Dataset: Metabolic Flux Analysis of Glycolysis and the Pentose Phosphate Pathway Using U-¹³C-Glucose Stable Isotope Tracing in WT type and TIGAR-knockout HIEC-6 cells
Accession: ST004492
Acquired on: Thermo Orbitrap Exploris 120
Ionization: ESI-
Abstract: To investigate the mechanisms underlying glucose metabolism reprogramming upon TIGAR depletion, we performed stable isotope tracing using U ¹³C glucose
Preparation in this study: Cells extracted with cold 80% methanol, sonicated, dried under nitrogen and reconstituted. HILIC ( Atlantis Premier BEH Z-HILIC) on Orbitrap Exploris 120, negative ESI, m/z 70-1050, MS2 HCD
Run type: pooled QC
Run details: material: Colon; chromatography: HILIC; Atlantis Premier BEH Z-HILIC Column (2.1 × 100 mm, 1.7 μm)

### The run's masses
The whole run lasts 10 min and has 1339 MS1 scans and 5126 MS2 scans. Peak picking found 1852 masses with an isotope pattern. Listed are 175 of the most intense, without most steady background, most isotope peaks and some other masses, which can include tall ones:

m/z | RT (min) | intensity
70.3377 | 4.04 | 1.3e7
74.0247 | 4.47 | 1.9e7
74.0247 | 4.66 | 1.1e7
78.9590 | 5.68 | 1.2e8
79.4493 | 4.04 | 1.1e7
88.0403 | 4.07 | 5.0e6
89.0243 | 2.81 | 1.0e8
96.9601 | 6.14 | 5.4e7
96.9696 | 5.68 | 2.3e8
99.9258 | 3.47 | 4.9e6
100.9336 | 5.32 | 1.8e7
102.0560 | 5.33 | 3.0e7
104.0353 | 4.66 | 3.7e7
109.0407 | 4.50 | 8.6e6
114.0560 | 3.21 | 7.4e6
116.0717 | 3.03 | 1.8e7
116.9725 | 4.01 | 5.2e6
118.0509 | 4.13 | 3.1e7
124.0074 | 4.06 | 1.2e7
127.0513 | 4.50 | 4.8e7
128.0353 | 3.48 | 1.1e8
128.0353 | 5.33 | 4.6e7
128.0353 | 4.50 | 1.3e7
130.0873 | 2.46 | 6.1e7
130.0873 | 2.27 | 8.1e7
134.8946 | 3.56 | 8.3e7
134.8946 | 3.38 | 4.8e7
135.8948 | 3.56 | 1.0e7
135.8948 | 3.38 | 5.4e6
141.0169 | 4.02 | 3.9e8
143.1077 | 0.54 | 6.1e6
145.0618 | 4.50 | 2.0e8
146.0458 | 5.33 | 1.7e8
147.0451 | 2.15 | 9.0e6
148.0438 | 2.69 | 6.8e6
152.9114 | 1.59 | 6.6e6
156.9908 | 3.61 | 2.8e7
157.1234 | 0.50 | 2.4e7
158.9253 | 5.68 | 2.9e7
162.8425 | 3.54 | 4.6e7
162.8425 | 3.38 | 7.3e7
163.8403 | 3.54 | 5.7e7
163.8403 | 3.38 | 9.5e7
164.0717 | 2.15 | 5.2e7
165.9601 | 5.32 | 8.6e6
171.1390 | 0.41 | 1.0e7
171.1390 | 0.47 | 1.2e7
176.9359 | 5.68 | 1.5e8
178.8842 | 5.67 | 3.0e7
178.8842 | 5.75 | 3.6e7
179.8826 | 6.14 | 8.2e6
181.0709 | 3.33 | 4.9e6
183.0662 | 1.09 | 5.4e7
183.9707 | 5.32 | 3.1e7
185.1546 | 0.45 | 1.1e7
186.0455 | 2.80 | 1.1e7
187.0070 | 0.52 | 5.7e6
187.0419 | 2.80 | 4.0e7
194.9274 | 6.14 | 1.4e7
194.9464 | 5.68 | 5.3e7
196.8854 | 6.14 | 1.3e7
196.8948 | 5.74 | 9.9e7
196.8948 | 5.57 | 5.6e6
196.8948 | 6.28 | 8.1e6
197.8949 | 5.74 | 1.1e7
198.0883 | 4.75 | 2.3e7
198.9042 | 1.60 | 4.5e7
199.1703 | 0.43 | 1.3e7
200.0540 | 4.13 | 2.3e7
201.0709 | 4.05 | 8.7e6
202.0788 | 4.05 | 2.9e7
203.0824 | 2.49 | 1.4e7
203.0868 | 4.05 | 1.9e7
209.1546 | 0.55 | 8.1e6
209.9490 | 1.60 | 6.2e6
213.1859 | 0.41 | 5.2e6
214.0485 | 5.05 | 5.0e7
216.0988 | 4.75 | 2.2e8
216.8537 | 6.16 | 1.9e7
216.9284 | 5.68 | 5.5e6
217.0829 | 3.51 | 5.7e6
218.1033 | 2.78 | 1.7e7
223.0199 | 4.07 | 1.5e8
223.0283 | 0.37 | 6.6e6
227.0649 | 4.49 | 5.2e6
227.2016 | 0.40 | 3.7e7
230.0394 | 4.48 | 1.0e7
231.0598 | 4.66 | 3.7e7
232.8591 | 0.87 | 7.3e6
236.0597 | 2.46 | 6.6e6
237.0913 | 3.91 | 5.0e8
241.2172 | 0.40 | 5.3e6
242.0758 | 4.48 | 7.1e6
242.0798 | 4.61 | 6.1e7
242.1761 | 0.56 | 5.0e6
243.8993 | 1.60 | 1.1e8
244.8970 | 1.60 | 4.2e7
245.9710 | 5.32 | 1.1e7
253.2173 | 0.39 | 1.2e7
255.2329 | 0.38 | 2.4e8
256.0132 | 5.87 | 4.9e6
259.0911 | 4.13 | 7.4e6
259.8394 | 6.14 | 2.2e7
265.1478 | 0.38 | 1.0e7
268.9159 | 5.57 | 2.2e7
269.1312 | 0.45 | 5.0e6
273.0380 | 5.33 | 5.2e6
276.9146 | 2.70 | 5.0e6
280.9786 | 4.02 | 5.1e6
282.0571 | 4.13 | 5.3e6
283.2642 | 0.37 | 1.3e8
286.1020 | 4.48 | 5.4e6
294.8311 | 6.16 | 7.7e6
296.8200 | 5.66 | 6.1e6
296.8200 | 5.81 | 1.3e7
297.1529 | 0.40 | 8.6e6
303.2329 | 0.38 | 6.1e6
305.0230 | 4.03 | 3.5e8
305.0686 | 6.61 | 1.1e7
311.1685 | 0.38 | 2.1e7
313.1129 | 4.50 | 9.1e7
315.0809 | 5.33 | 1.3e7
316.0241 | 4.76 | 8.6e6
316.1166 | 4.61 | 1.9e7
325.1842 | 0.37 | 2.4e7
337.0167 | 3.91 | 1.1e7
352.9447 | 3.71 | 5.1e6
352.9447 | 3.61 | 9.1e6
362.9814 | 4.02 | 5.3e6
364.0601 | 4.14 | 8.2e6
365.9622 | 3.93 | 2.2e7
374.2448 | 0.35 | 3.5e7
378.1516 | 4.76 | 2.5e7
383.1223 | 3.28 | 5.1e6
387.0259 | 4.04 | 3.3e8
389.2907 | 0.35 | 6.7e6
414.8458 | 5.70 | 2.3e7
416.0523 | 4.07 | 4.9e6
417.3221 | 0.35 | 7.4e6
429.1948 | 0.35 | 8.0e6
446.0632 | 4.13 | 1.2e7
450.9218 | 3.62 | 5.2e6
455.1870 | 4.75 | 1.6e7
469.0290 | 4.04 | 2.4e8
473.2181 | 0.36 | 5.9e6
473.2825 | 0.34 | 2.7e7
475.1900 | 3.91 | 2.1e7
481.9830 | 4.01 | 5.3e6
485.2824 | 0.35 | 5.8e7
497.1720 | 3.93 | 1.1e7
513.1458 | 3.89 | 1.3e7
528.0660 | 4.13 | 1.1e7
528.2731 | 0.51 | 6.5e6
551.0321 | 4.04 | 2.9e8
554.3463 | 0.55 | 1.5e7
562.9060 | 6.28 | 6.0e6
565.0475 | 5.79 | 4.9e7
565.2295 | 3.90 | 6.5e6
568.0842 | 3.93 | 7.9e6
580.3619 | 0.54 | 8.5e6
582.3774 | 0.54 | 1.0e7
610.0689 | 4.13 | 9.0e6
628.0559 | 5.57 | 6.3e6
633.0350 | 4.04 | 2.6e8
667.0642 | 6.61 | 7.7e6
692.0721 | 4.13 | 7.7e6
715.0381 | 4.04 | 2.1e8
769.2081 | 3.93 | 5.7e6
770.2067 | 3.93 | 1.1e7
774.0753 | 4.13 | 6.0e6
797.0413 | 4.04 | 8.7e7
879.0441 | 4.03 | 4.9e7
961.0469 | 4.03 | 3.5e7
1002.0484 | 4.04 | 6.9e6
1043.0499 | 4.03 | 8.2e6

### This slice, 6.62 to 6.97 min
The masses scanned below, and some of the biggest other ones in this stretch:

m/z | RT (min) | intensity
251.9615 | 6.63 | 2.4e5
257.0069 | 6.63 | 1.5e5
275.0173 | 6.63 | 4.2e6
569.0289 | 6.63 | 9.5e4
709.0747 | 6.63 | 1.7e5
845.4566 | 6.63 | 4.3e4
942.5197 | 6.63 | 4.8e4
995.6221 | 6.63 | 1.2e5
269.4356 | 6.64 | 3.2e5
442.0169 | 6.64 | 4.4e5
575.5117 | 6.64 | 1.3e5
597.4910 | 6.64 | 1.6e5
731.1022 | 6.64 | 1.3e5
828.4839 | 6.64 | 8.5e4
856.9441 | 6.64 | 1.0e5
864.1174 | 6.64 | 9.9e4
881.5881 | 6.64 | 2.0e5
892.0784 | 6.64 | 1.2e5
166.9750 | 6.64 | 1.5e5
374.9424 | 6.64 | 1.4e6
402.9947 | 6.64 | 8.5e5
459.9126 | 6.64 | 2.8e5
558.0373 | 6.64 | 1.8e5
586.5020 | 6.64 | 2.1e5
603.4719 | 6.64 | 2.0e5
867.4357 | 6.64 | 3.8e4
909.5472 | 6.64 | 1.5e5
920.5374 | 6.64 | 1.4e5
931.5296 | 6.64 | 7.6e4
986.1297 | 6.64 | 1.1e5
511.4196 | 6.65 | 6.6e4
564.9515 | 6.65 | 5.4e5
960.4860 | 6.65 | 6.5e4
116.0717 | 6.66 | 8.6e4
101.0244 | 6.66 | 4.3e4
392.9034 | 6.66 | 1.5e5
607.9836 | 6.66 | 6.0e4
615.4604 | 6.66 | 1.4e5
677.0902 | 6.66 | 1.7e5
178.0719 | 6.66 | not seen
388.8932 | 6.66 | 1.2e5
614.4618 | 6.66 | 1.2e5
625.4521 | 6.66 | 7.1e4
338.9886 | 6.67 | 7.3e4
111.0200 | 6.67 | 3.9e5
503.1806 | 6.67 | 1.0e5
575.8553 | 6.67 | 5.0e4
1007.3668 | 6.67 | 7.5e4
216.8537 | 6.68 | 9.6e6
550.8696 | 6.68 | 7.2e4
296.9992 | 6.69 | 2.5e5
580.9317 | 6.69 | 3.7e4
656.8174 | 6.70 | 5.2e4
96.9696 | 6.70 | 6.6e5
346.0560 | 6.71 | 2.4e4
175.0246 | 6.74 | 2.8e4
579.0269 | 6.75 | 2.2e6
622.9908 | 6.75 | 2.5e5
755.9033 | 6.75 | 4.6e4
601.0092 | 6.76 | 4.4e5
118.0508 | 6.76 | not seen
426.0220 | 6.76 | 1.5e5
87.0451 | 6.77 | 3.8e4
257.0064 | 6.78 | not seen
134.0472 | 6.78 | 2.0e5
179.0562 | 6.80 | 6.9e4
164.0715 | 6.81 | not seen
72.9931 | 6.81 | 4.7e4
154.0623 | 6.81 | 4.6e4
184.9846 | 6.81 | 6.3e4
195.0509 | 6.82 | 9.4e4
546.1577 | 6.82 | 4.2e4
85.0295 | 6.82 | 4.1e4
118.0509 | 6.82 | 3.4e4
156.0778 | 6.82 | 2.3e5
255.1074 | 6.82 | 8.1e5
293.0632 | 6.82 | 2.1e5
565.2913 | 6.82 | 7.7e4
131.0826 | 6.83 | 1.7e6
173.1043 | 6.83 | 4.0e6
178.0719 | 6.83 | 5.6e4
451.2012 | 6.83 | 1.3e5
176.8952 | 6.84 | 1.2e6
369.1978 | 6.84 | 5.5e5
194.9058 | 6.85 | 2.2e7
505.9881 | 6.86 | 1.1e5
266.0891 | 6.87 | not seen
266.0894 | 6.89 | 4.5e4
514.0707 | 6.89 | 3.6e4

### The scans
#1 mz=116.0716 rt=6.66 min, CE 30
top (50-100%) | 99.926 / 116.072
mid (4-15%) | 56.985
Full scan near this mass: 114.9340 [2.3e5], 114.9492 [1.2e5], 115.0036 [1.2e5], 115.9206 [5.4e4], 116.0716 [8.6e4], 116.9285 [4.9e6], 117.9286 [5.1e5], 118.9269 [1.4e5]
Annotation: The ion is C5H10NO2-. This scan alone may not settle the call.

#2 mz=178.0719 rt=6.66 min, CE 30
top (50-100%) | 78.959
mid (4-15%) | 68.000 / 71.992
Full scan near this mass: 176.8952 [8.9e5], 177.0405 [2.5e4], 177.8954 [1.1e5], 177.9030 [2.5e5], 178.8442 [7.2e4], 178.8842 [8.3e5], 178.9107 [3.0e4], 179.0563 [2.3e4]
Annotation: Ion formula probably C6H12NO5-.

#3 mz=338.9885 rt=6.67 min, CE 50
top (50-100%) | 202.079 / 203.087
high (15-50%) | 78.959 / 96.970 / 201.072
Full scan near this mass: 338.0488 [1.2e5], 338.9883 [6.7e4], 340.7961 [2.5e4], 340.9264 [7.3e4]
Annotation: Ion formula probably C6H13O12P2-. Much of the strong signal is not assigned to this ion.

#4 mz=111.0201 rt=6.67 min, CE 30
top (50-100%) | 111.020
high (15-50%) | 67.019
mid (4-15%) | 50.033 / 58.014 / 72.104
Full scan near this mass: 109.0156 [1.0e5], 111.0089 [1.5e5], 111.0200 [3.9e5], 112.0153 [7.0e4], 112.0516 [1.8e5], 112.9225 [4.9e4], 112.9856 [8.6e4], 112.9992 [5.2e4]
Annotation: C4H3N2O2-; most likely C4H4N2O2 as [M-H]-. No structure assigned.

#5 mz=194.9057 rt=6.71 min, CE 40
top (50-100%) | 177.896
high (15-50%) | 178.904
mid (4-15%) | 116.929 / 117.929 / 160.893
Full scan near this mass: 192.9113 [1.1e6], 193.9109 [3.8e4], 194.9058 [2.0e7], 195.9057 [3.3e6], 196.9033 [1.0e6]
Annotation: Reads as inorganic or metal-containing ion.

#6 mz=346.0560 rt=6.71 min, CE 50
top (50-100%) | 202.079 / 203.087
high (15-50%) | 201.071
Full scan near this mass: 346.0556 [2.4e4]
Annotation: Ion formula probably C10H13N5O7P-. Much of the strong signal is not assigned to this ion.

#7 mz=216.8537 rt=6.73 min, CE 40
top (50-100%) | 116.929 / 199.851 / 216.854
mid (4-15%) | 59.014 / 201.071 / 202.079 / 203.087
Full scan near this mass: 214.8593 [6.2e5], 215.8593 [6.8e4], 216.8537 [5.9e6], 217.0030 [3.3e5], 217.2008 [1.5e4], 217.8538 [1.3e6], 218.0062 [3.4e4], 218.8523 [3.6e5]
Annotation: Reads as inorganic or metal-containing ion. This scan alone may not settle the call.

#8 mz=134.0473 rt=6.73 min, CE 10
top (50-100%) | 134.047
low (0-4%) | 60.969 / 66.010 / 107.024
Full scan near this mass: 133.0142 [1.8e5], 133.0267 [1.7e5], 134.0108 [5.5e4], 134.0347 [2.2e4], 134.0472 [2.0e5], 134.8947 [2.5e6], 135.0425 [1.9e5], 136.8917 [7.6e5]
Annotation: The ion is C5H4N5-.

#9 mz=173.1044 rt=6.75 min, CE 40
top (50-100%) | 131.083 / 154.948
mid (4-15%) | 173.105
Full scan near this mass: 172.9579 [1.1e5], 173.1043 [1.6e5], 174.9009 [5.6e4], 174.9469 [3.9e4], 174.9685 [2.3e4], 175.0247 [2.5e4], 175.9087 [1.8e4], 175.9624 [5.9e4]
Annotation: Likely Arginine, NC(N)=NCCCC(N)C(=O)O (C6H14N4O2, [M-H]-).

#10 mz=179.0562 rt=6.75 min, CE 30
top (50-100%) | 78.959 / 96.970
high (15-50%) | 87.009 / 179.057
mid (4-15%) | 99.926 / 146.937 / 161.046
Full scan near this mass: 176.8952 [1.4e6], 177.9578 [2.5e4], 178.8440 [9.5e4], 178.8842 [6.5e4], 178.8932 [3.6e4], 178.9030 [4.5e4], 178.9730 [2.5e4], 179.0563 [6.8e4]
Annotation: Ion formula probably C6H11O6-. Much of the strong signal is not assigned to this ion. The spectrum may be mixed.

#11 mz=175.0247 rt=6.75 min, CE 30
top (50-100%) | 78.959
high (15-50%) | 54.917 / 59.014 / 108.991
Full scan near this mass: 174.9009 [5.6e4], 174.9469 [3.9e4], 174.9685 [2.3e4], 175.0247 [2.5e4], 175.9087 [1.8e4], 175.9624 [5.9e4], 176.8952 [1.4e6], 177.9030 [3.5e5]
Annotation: C6H7O6-; most likely C6H8O6 as [M-H]-. No structure assigned. Much of the strong signal is not assigned to this ion. The spectrum may be mixed.

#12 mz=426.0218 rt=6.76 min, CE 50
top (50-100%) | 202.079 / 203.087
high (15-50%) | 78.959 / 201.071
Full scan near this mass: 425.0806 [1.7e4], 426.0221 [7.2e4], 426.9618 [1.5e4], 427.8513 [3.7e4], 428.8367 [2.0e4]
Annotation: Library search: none. Candidate ion formulas, none certain: C22H15Cl2NO2P-, score 0.08.

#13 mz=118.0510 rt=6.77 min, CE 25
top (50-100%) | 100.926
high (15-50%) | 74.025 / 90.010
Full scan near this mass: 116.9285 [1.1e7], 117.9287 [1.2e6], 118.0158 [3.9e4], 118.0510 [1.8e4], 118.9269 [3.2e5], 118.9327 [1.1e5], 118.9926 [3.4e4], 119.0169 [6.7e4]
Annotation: The ion is C4H8NO3-. The spectrum may be mixed.

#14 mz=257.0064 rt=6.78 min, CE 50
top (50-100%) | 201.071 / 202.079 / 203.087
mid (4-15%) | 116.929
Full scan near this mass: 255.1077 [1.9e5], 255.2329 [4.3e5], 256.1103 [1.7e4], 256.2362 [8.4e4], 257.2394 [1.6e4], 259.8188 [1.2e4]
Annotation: The ion is C6H10O9P-. This ion alone may not settle the call. Much of the strong signal is not assigned to this ion.

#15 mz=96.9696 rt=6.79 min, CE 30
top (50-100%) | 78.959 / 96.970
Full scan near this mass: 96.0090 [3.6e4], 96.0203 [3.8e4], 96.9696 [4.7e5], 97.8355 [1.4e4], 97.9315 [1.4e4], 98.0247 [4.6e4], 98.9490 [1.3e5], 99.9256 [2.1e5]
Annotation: The ion is H2O4P-. May be an in-source fragment.
Annotated peaks: m/z 78.959 O3P- (loss of H2O); m/z 96.970 H2O4P- precursor

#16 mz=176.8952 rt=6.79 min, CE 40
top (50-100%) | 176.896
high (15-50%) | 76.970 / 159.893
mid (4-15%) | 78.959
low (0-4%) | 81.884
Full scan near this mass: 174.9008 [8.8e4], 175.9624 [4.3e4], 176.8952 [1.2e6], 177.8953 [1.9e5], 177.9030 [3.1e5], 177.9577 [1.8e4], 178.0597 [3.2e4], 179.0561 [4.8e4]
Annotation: Reads as inorganic or metal-containing ion.

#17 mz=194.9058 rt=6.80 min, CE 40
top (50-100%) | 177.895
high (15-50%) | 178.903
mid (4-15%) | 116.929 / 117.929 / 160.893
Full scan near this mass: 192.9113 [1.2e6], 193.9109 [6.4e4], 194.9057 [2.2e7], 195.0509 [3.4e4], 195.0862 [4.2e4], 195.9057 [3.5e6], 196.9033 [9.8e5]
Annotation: Reads as inorganic or metal-containing ion.

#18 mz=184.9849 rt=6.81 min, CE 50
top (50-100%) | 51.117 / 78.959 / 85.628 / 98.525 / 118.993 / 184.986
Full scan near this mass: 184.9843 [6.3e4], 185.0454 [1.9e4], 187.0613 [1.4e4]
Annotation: Ion formula probably C3H6O7P-. This scan alone may not settle the call. Much of the strong signal is not assigned to this ion.

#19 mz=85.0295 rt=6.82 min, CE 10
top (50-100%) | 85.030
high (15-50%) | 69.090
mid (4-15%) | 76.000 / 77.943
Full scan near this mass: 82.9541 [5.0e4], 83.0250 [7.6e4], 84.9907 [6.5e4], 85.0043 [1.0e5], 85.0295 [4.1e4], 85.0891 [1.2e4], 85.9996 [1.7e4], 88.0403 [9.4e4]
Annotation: Ion formula probably C4H5O2-. The spectrum may be mixed.

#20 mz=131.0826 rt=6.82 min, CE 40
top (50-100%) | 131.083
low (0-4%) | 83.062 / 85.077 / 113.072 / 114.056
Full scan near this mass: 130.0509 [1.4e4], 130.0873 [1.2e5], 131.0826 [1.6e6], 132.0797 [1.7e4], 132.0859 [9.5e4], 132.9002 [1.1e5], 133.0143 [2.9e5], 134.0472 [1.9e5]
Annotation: The ion is C5H11N2O2-.
Annotated peaks: m/z 83.062 C4H7N2- (loss of CH4O2); m/z 85.077 C4H9N2- (loss of CH2O2); m/z 113.072 C5H9N2O- (loss of H2O); m/z 114.056 C5H8NO2- (loss of NH3); m/z 131.083 C5H11N2O2- precursor

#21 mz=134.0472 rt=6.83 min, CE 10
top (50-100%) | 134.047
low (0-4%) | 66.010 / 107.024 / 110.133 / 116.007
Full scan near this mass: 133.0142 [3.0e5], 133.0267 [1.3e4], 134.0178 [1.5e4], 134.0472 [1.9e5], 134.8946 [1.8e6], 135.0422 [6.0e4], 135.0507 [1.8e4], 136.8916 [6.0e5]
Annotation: The ion is C5H4N5-.

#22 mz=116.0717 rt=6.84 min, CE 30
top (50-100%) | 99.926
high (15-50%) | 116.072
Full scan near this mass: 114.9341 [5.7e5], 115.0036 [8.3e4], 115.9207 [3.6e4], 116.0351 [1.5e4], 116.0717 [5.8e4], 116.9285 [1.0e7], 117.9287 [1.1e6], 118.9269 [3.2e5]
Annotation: C5H10NO2-; most likely C5H11NO2 as [M-H]-. No structure assigned. Much of the strong signal is not assigned to this ion.

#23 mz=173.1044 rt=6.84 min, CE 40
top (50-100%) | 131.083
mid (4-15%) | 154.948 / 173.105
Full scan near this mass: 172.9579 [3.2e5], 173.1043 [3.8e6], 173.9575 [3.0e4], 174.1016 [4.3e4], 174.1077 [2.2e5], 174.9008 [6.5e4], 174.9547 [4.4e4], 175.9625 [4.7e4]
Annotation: Arginine, NC(N)=NCCCC(N)C(=O)O; C6H14N4O2, [M-H]-. No standard was run.
Annotated peaks: m/z 131.083 C5H11N2O2- (loss of CH2N2); m/z 173.105 C6H13N4O2- precursor
Chance of each structure for C6H14N4O2 [M-H]-: Arginine, NC(N)=NCCCC(N)C(=O)O (0.92); other (0.08)

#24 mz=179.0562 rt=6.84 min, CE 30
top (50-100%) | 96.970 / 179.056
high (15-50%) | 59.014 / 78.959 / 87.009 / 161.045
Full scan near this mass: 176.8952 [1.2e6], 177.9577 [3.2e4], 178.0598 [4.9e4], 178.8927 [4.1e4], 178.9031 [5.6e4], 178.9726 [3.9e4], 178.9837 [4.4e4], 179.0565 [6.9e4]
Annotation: Ion formula probably C6H11O6-. The spectrum may be mixed.

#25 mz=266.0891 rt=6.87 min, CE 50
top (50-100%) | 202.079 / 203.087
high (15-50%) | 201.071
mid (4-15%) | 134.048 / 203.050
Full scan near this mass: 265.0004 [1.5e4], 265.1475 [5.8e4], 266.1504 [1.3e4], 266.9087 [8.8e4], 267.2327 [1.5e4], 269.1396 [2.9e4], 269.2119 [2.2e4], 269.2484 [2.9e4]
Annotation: Ion formula probably C10H12N5O4-. Much of the strong signal is not assigned to this ion.

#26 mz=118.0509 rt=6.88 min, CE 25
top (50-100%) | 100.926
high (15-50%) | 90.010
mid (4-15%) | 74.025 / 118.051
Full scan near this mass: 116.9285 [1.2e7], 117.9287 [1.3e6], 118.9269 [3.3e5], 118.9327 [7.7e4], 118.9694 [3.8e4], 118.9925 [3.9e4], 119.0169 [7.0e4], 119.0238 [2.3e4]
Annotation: The ion is C4H8NO3-.

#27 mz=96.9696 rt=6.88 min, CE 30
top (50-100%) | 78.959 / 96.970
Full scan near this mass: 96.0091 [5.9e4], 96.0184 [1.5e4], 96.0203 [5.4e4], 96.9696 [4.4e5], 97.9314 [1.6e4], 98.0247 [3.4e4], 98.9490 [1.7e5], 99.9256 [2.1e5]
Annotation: Reads as inorganic or metal-containing ion.

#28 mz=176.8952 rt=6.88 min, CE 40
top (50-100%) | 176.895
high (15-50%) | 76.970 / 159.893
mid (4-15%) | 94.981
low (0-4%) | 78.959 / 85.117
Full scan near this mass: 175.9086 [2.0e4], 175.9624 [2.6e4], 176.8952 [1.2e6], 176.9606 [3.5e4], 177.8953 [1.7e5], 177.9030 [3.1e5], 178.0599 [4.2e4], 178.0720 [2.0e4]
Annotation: Reads as inorganic or metal-containing ion.

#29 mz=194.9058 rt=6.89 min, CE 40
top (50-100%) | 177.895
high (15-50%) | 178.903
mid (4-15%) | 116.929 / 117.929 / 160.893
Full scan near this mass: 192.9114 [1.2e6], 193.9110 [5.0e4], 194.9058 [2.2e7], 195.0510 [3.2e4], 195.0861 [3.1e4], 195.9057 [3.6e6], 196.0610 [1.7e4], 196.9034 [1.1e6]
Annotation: Reads as inorganic or metal-containing ion.

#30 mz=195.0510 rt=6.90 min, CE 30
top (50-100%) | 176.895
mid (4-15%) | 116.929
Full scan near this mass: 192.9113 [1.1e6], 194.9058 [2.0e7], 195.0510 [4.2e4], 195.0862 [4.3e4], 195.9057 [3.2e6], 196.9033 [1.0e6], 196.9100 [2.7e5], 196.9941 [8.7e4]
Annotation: Ion formula probably C6H11O7-. The spectrum may be mixed.

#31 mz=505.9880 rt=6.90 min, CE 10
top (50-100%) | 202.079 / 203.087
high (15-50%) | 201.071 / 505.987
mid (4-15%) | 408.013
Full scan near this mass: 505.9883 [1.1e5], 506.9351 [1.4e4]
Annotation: Reads as copper adduct ion (CuC13H18N3O12Cl-).

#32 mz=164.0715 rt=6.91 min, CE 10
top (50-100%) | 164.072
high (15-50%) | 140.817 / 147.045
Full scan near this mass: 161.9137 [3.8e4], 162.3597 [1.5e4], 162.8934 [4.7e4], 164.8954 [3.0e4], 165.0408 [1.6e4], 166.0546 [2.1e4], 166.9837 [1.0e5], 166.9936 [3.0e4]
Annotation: C9H10NO2-; most likely C9H11NO2 as [M-H]-. No structure assigned. This scan alone may not settle the call.
Annotated peaks: m/z 147.045 C9H7O2- (loss of NH3); m/z 164.072 C9H10NO2- precursor

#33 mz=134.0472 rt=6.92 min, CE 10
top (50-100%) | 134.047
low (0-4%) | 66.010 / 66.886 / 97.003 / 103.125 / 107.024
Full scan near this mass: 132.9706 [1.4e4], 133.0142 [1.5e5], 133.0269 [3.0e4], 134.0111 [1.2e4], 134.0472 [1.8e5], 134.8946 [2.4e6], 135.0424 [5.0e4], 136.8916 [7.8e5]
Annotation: The ion is C5H4N5-.

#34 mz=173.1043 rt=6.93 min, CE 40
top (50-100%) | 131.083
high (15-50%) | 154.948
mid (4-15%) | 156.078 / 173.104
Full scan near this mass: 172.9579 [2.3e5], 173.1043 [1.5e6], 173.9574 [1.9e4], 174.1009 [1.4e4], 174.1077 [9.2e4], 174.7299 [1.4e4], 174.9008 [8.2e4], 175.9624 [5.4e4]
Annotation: Arginine, NC(N)=NCCCC(N)C(=O)O; C6H14N4O2, [M-H]-. No standard was run.
Annotated peaks: m/z 131.083 C5H11N2O2- (loss of CH2N2); m/z 156.078 C6H10N3O2- (loss of NH3); m/z 173.104 C6H13N4O2- precursor
Chance of each structure for C6H14N4O2 [M-H]-: Arginine, NC(N)=NCCCC(N)C(=O)O (0.91); other (0.09)

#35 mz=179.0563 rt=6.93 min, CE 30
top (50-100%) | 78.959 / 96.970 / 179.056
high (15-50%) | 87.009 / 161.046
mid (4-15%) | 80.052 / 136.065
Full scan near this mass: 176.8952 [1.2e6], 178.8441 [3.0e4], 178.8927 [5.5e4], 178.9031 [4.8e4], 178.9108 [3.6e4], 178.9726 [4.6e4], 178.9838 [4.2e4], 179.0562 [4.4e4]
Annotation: Ion formula probably C6H11O6-. The spectrum may be mixed.

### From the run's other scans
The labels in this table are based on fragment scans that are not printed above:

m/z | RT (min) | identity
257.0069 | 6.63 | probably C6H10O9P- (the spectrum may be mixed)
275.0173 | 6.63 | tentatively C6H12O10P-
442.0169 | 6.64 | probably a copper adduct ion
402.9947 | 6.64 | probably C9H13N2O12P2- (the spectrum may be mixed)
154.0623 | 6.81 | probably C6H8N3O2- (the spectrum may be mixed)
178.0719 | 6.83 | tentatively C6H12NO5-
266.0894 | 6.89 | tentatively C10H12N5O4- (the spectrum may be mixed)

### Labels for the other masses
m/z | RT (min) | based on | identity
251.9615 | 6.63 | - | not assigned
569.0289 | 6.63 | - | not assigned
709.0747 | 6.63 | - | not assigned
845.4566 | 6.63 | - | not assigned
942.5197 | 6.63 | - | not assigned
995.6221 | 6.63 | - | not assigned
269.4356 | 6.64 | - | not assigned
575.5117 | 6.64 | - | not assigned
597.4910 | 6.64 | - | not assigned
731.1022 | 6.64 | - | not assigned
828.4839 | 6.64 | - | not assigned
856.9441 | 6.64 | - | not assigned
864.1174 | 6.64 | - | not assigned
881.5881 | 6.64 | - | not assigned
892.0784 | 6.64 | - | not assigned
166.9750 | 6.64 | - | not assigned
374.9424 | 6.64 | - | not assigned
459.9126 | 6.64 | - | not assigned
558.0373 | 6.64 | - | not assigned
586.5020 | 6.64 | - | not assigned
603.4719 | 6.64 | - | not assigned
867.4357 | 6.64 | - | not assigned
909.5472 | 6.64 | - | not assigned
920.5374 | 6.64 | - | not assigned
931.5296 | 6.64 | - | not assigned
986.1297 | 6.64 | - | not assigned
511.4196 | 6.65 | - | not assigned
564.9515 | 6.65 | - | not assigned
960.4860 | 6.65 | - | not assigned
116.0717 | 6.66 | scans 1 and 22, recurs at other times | probably C5H11NO2 [M-H]- (the spectrum may be mixed) (perhaps background, or a peak's tail)
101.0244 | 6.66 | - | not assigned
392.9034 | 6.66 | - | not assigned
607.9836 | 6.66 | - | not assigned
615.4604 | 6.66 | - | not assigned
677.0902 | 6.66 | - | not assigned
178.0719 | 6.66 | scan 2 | tentatively C6H12NO5- (not in the survey scan, so doubtful)
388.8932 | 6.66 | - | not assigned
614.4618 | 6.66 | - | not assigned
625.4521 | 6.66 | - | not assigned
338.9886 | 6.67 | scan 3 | tentatively C6H13O12P2- (the spectrum may be mixed)
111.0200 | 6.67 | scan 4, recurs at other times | probably C4H4N2O2 [M-H]- (perhaps background, or a peak's tail)
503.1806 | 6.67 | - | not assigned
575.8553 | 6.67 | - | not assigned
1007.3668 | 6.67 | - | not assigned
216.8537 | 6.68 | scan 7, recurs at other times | probably an inorganic or metal-containing ion (perhaps background, or a peak's tail)
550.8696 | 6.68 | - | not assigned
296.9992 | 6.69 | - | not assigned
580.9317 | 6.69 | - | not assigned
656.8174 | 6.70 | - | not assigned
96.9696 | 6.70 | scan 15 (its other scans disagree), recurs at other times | probably H2O4P- (perhaps background, or a peak's tail)
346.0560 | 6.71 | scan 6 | tentatively C10H13N5O7P- (the spectrum may be mixed)
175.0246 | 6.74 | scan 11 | probably C6H8O6 [M-H]- (the spectrum may be mixed)
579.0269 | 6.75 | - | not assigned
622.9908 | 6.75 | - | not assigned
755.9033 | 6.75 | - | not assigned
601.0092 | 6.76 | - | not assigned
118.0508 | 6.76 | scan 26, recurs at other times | probably C4H8NO3- (not in the survey scan, so doubtful) (perhaps background, or a peak's tail)
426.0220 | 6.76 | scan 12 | not assigned
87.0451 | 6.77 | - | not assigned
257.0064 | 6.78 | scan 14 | probably C6H10O9P- (the spectrum may be mixed) (not in the survey scan, so doubtful)
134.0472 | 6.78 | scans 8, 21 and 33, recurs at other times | C5H4N5- (perhaps background, or a peak's tail)
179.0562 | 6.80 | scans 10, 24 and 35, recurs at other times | tentatively C6H11O6- (the spectrum may be mixed) (perhaps background, or a peak's tail)
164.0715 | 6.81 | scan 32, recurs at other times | probably C9H11NO2 [M-H]- (not in the survey scan, so doubtful) (perhaps background, or a peak's tail)
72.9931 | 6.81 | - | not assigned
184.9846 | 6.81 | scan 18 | tentatively C3H6O7P- (the spectrum may be mixed)
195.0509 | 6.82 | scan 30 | tentatively C6H11O7- (the spectrum may be mixed)
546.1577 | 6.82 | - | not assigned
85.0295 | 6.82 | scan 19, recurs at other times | tentatively C4H5O2- (the spectrum may be mixed) (perhaps background, or a peak's tail)
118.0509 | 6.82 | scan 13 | probably C4H8NO3- (the spectrum may be mixed)
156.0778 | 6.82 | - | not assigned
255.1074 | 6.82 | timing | probably [M-H+CH3COONa]- of the molecule that gives 173.1043 (likely Arginine)
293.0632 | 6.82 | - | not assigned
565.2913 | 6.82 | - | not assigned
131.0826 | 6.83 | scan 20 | C5H11N2O2-
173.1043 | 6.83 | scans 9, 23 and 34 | likely Arginine, C6H14N4O2 [M-H]-
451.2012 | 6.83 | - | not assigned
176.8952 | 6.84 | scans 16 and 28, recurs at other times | probably an inorganic or metal-containing ion (perhaps background, or a peak's tail)
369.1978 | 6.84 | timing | probably [2M+Na-2H]- of the molecule that gives 173.1043 (likely Arginine)
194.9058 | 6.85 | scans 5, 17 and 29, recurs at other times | probably an inorganic or metal-containing ion (perhaps background, or a peak's tail)
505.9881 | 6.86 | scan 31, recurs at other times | probably a copper adduct ion (perhaps background, or a peak's tail)
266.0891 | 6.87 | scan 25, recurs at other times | tentatively C10H12N5O4- (the spectrum may be mixed) (not in the survey scan, so doubtful) (perhaps background, or a peak's tail)
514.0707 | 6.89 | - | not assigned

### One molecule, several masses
- At 6.83 min, 3 masses probably come from one molecule, likely Arginine (C6H14N4O2): 173.1043 [M-H]-, 255.1074 [M-H+CH3COONa]- and 369.1978 [2M+Na-2H]-.